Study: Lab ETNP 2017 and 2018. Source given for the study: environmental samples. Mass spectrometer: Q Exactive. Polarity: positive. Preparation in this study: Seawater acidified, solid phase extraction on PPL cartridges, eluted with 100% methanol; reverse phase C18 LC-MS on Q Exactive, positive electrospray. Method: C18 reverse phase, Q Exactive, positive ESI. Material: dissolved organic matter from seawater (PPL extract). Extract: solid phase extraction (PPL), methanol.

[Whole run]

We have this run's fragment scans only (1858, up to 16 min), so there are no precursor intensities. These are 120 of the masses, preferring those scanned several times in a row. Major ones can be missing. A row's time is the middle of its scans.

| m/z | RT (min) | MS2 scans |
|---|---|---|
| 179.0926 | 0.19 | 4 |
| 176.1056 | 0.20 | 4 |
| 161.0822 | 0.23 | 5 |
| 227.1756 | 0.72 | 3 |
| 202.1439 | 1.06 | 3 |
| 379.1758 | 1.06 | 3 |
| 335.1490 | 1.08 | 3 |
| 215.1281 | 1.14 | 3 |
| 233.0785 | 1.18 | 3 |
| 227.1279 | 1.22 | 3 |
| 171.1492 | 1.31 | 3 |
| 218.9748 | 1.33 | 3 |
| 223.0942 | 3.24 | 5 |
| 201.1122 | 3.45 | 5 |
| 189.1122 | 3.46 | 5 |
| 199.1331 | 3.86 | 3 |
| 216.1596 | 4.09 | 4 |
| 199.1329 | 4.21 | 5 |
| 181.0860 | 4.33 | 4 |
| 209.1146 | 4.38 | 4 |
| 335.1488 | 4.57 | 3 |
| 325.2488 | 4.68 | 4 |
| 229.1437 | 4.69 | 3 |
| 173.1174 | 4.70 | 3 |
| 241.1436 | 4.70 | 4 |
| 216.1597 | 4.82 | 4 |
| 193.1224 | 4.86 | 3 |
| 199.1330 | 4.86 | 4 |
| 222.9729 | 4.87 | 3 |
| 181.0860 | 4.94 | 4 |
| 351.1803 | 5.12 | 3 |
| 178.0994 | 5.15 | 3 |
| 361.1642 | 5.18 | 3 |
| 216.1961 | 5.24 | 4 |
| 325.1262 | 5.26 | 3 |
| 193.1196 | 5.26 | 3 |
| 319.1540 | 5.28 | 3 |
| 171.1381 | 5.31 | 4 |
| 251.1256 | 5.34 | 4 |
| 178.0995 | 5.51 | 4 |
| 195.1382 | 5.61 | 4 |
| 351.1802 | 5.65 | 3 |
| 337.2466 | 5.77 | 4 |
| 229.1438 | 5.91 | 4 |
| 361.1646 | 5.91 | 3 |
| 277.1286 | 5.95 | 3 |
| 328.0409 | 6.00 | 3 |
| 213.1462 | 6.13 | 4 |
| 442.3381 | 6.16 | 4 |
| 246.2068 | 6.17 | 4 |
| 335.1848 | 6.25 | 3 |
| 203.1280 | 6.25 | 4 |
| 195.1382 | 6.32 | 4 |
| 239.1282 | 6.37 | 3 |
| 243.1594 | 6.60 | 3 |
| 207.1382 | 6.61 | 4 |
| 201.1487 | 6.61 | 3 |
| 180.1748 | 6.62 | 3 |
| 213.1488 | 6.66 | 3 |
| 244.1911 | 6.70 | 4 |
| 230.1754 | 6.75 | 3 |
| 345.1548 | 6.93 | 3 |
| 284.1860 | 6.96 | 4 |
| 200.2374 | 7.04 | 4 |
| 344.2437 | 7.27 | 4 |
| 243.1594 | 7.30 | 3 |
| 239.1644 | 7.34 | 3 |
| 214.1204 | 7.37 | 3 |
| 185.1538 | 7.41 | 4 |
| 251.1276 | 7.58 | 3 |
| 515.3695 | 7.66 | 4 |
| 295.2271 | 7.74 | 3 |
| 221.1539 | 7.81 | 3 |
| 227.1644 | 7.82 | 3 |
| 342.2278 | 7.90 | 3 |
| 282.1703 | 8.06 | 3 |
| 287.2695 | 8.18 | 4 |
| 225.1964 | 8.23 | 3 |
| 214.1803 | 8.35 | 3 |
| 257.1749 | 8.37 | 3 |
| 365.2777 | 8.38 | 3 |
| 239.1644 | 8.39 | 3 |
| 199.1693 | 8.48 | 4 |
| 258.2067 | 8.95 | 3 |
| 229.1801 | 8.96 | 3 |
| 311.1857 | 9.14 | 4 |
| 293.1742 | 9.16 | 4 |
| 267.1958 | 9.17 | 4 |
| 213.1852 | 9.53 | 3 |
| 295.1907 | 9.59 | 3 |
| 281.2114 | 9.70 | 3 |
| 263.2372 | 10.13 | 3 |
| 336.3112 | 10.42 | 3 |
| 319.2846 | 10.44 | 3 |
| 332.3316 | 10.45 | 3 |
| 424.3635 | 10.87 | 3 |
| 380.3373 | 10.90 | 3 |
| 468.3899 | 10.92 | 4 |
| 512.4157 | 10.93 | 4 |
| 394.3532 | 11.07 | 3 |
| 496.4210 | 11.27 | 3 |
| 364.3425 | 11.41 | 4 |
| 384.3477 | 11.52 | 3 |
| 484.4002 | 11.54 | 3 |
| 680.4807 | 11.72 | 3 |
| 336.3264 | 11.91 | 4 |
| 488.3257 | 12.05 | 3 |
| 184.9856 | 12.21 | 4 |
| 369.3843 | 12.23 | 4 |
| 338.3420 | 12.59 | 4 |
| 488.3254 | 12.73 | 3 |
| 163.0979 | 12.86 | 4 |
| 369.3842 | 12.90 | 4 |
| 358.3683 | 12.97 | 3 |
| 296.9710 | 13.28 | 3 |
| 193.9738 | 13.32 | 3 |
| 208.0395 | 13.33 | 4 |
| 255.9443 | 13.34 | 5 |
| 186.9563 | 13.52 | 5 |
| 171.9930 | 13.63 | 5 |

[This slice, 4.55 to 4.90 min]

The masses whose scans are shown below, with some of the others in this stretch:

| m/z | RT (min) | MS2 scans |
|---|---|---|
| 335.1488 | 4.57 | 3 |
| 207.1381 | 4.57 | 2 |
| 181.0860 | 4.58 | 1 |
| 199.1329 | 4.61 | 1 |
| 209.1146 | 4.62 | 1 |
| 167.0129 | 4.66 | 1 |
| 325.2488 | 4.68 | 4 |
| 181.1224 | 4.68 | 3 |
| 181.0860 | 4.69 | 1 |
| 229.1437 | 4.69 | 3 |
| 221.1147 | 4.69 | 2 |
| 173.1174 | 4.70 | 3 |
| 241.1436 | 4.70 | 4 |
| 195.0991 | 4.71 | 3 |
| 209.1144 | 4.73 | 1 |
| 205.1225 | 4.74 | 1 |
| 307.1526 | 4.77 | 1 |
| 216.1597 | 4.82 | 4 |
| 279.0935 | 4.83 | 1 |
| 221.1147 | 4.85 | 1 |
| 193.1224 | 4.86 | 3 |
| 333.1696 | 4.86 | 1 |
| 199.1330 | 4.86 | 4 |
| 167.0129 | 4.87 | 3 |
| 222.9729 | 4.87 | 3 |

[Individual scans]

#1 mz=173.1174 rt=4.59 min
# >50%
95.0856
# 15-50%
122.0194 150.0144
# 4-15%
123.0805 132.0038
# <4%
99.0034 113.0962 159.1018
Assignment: Likely formula C9H16O3 ([M+H]+, ion C9H17O3+). (p = 0.90).
Assigned peaks: 95.0856 C7H11+ (loss of C2H6O3) | 123.0805 C8H11O+

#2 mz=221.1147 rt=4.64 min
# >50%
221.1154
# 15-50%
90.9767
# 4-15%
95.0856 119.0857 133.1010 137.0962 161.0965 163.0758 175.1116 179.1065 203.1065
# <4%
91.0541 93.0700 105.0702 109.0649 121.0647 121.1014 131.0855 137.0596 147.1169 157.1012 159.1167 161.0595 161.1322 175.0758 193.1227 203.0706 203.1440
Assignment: Likely formula C11H18O3 ([M+Na]+, ion C11H18NaO3+). This ion alone may not settle the call. (p = 0.81).
Assigned peaks: 91.0541 C7H7+ | 93.0700 C7H9+ | 95.0856 C7H11+ | 105.0702 C8H9+ | 109.0649 C7H9O+ | 119.0857 C9H11+ | 121.0647 C8H9O+ | 131.0855 C10H11+ | 133.1010 C10H13+ | 137.0596 C8H9O2+ | 137.0962 C9H13O+ (loss of C2H5NaO2) | 147.1169 C11H15+ | 161.0965 C11H13O+ | 179.1065 C11H15O2+ | 221.1154 C11H18NaO3+ (precursor)

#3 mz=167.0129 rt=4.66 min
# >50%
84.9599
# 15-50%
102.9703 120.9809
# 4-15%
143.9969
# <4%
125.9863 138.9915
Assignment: Reads as inorganic or metal-containing ion. (p = 0.80)

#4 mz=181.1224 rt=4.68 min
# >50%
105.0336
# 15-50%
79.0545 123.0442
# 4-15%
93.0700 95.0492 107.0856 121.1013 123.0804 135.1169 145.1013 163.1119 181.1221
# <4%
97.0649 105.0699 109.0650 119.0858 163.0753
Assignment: Likely formula C11H16O2 ([M+H]+, ion C11H17O2+). Some main peaks are unassigned, so the spectrum may be mixed.

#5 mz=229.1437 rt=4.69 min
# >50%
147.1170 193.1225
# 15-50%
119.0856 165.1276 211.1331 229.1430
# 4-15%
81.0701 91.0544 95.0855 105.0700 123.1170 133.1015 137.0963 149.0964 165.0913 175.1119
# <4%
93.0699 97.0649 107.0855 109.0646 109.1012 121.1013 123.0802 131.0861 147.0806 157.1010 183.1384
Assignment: Tentatively the lipid FA 12:2;O2 (C12H20O4, [M+H]+). (p = 0.53).
Assigned peaks: 81.0701 C6H9+ | 91.0544 C7H7+ | 95.0855 C7H11+ | 105.0700 C8H9+ | 119.0856 C9H11+ | 123.1170 C9H15+ | 133.1015 C10H13+ | 137.0963 C9H13O+ (loss of C3H8O3) | 147.1170 C11H15+ | 149.0964 C10H13O+ | 165.0913 C10H13O2+ | 165.1276 C11H17O+ (loss of CH2O2 + H2O) | 175.1119 C12H15O+ (loss of 3 H2O) | 193.1225 C12H17O2+ (loss of 2 H2O) | 211.1331 C12H19O3+ (loss of H2O) | 229.1430 C12H21O4+ (precursor)

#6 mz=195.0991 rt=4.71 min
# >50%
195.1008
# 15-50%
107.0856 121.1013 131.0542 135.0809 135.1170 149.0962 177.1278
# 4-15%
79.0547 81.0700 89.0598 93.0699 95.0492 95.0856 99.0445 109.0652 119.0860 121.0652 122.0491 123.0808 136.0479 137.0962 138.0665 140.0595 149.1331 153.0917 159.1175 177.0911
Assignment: Comes out with scan 1, and the two masses fit one molecule, C9H16O3, as [M+H]+ there and [M+Na]+ here. That would make the ion C9H16NaO3+.
Assigned peaks: 79.0547 C6H7+ | 81.0700 C6H9+ | 89.0598 C4H9O2+ | 93.0699 C7H9+ | 95.0492 C6H7O+ | 95.0856 C7H11+ | 99.0445 C5H7O2+ (loss of C4H9NaO) | 107.0856 C8H11+ | 109.0652 C7H9O+ | 119.0860 C9H11+ | 121.0652 C8H9O+ | 123.0808 C8H11O+ | 135.0809 C9H11O+ | 137.0962 C9H13O+ | 153.0917 C9H13O2+ | 195.1008 C9H16NaO3+ (precursor)

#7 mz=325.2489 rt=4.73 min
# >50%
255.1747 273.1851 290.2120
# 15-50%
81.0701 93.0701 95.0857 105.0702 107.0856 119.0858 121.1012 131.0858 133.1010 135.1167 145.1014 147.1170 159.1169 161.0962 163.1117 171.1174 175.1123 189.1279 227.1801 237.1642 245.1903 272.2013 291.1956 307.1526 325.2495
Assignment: Ion formula probably C18H33N2O3+. The call may need more than this one scan. (p = 0.66).
Assigned peaks: 81.0701 C6H9+ | 93.0701 C7H9+ | 95.0857 C7H11+ | 105.0702 C8H9+ | 107.0856 C8H11+ | 119.0858 C9H11+ | 131.0858 C10H11+ | 133.1010 C10H13+ | 135.1167 C10H15+ | 145.1014 C11H13+ | 147.1170 C11H15+ | 159.1169 C12H15+ | 161.0962 C11H13O+ | 163.1117 C11H15O+ | 171.1174 C13H15+ | 175.1123 C12H15O+ | 227.1801 C17H23+ | 245.1903 C17H25O+ | 272.2013 C18H26NO+ (loss of 2 H2O + NH3) | 290.2120 C18H28NO2+ (loss of H2O + NH3) | 325.2495 C18H33N2O3+ (precursor)

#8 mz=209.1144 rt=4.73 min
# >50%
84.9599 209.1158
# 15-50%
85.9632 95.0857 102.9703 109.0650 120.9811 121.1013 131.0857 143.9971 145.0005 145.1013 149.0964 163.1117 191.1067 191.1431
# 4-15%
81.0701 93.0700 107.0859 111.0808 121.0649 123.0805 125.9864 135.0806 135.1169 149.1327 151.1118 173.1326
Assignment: Ion formula probably C10H18NaO3+.

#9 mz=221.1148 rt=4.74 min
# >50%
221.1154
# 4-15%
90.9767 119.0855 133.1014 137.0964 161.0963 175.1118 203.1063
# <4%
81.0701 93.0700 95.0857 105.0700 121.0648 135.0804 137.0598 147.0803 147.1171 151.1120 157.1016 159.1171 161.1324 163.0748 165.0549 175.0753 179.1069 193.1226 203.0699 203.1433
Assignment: Likely formula C11H18O3 ([M+Na]+, ion C11H18NaO3+). This ion alone may not settle the call. (p = 0.83).
Assigned peaks: 81.0701 C6H9+ | 93.0700 C7H9+ | 95.0857 C7H11+ | 105.0700 C8H9+ | 119.0855 C9H11+ | 121.0648 C8H9O+ | 133.1014 C10H13+ | 135.0804 C9H11O+ | 137.0598 C8H9O2+ | 137.0964 C9H13O+ (loss of C2H5NaO2) | 147.0803 C10H11O+ | 147.1171 C11H15+ | 151.1120 C10H15O+ (loss of CH3NaO2) | 161.0963 C11H13O+ | 179.1069 C11H15O2+ | 221.1154 C11H18NaO3+ (precursor)

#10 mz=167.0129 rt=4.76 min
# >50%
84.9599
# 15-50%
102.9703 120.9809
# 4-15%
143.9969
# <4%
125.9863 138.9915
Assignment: Reads as inorganic or metal-containing ion. (p = 0.80)

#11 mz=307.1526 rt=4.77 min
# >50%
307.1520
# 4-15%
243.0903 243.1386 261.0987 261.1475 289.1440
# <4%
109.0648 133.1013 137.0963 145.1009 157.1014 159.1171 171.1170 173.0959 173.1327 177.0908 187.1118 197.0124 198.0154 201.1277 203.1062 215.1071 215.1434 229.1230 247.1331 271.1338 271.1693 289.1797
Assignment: Mass differences fit CH2O2 to 261.1475. Fragments with one fitting formula: 173.1327 C13H17+, 173.0959 C12H13O+, 171.1170 C13H15+, 159.1171 C12H15+, 157.1014 C12H13+, 145.1009 C11H13+, 137.0963 C9H13O+, 133.1013 C10H13+, 109.0648 C7H9O+.

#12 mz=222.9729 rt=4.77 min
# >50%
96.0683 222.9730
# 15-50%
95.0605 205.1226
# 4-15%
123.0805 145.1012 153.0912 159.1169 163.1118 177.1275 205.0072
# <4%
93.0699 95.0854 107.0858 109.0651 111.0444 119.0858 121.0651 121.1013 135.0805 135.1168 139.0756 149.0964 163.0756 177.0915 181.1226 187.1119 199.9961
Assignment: Unknown.

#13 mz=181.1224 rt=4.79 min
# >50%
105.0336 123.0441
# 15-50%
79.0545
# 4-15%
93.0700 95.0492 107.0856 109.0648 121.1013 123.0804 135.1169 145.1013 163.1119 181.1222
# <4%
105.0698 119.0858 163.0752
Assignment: Likely formula C11H16O2 ([M+H]+, ion C11H17O2+). (p = 0.77).
Assigned peaks: 79.0545 C6H7+ | 93.0700 C7H9+ (loss of C4H8O2) | 95.0492 C6H7O+ (loss of C5H10O) | 107.0856 C8H11+ (loss of C3H6O2) | 109.0648 C7H9O+ (loss of C4H8O) | 123.0441 C7H7O2+ (loss of C4H10) | 123.0804 C8H11O+ (loss of C3H6O) | 135.1169 C10H15+ (loss of CH2O2) | 145.1013 C11H13+ (loss of 2 H2O) | 163.1119 C11H15O+ (loss of H2O) | 181.1222 C11H17O2+ (precursor)

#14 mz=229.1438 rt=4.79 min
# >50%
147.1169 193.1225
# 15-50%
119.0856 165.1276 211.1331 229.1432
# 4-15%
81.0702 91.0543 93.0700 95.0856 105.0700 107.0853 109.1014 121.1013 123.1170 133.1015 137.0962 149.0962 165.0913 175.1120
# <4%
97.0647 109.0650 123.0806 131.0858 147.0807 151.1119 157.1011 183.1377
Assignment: Tentatively the lipid FA 12:2;O2 (C12H20O4, [M+H]+). (p = 0.53).
Assigned peaks: 81.0702 C6H9+ | 91.0543 C7H7+ | 93.0700 C7H9+ | 95.0856 C7H11+ | 105.0700 C8H9+ | 107.0853 C8H11+ | 109.1014 C8H13+ | 119.0856 C9H11+ | 123.1170 C9H15+ | 133.1015 C10H13+ | 137.0962 C9H13O+ (loss of C3H8O3) | 147.1169 C11H15+ | 149.0962 C10H13O+ | 165.0913 C10H13O2+ | 165.1276 C11H17O+ (loss of CH2O2 + H2O) | 175.1120 C12H15O+ (loss of 3 H2O) | 193.1225 C12H17O2+ (loss of 2 H2O) | 211.1331 C12H19O3+ (loss of H2O) | 229.1432 C12H21O4+ (precursor)

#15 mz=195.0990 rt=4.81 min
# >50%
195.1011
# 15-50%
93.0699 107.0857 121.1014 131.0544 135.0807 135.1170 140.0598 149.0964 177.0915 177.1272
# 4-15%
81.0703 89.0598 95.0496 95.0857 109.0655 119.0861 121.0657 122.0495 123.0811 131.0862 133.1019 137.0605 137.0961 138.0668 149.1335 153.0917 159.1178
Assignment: This mass peaks at the same time as that of scan 1, and the two masses fit one molecule, C9H16O3, as [M+H]+ there and [M+Na]+ here. Without that clue: Fragments with one fitting formula: 153.0917 C9H13O2+, 138.0668 C6H8N3O+, 123.0811 C8H11O+, 95.0857 C7H11+, 89.0598 C4H9O2+, 81.0703 C6H9+. Possible markers: 89.0598 (polyethylene glycol unit).

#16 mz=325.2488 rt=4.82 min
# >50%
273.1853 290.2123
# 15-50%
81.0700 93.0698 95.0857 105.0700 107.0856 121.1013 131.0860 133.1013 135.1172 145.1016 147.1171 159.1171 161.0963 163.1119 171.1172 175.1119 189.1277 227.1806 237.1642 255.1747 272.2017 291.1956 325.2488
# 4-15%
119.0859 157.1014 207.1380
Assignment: Ion formula probably C18H33N2O3+. This ion alone may not settle the call. (p = 0.76).
Assigned peaks: 81.0700 C6H9+ | 93.0698 C7H9+ | 95.0857 C7H11+ | 105.0700 C8H9+ | 107.0856 C8H11+ | 119.0859 C9H11+ | 131.0860 C10H11+ | 133.1013 C10H13+ | 135.1172 C10H15+ | 145.1016 C11H13+ | 147.1171 C11H15+ | 157.1014 C12H13+ | 159.1171 C12H15+ | 161.0963 C11H13O+ | 163.1119 C11H15O+ | 171.1172 C13H15+ | 175.1119 C12H15O+ | 207.1380 C13H19O2+ | 227.1806 C17H23+ | 272.2017 C18H26NO+ (loss of 2 H2O + NH3) | 290.2123 C18H28NO2+ (loss of H2O + NH3) | 325.2488 C18H33N2O3+ (precursor)

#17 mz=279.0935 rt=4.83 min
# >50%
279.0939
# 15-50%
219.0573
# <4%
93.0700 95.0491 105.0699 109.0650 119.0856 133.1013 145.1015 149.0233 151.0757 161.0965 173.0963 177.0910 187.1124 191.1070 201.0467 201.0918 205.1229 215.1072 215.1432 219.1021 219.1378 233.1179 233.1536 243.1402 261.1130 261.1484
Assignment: Ion formula probably C18H16OP+. A better scan would help confirm this.

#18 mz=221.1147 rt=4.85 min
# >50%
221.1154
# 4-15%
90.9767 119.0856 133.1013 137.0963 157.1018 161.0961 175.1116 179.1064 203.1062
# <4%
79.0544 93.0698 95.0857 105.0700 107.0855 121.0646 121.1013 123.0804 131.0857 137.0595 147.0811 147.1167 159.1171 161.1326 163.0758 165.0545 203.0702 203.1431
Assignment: Likely formula C11H18O3 ([M+Na]+, ion C11H18NaO3+). This ion alone may not settle the call. (p = 0.82).
Assigned peaks: 79.0544 C6H7+ | 93.0698 C7H9+ | 95.0857 C7H11+ | 105.0700 C8H9+ | 107.0855 C8H11+ | 119.0856 C9H11+ | 121.0646 C8H9O+ | 123.0804 C8H11O+ (loss of C3H7NaO2) | 131.0857 C10H11+ | 133.1013 C10H13+ | 137.0595 C8H9O2+ | 137.0963 C9H13O+ (loss of C2H5NaO2) | 147.0811 C10H11O+ | 147.1167 C11H15+ | 161.0961 C11H13O+ | 179.1064 C11H15O2+ | 221.1154 C11H18NaO3+ (precursor)

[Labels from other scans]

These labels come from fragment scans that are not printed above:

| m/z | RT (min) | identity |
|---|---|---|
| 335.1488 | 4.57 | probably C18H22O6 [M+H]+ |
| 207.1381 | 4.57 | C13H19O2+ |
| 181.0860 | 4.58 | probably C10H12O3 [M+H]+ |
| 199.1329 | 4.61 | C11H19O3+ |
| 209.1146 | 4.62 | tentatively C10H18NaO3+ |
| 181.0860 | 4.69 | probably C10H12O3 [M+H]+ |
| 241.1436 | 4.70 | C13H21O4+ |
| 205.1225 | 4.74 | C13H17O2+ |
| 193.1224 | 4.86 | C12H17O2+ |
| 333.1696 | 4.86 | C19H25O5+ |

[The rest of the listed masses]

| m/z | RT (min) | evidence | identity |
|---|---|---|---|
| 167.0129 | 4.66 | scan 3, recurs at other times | probably an inorganic or metal-containing ion (perhaps background, or a peak's tail) |
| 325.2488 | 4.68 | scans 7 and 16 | tentatively C18H33N2O3+ |
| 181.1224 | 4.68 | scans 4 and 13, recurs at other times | probably C11H16O2 [M+H]+ (the spectrum may be mixed) (perhaps background, or a peak's tail) |
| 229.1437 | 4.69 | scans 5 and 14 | tentatively FA 12:2;O2, C12H20O4 [M+H]+ |
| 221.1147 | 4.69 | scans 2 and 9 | probably C11H18O3 [M+Na]+ |
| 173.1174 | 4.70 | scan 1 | probably C9H16O3 [M+H]+ |
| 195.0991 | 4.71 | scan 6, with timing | probably [M+Na]+ of the molecule that gives 173.1174 (C9H16O3) |
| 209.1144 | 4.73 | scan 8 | tentatively C10H18NaO3+ |
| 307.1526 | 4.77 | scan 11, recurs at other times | unknown (perhaps background, or a peak's tail) |
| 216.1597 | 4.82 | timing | probably [M+NH4]+ of the molecule that gives 221.1147 (C11H18O3) |
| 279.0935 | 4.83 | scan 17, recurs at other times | tentatively C18H16OP+ (perhaps background, or a peak's tail) |
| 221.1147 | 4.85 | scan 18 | probably C11H18O3 [M+Na]+ |
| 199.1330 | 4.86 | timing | probably [M+H]+ of the molecule that gives 221.1147 (C11H18O3) |
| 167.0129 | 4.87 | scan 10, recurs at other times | probably an inorganic or metal-containing ion (perhaps background, or a peak's tail) |
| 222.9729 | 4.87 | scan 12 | unknown |

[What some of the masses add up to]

- At 4.70 min, 2 masses probably come from one molecule, C9H16O3: 173.1174 [M+H]+ and 195.0991 [M+Na]+.
- At 4.85 min, 3 masses probably come from one molecule, C11H18O3: 221.1147 [M+Na]+, 199.1330 [M+H]+ and 216.1597 [M+NH4]+.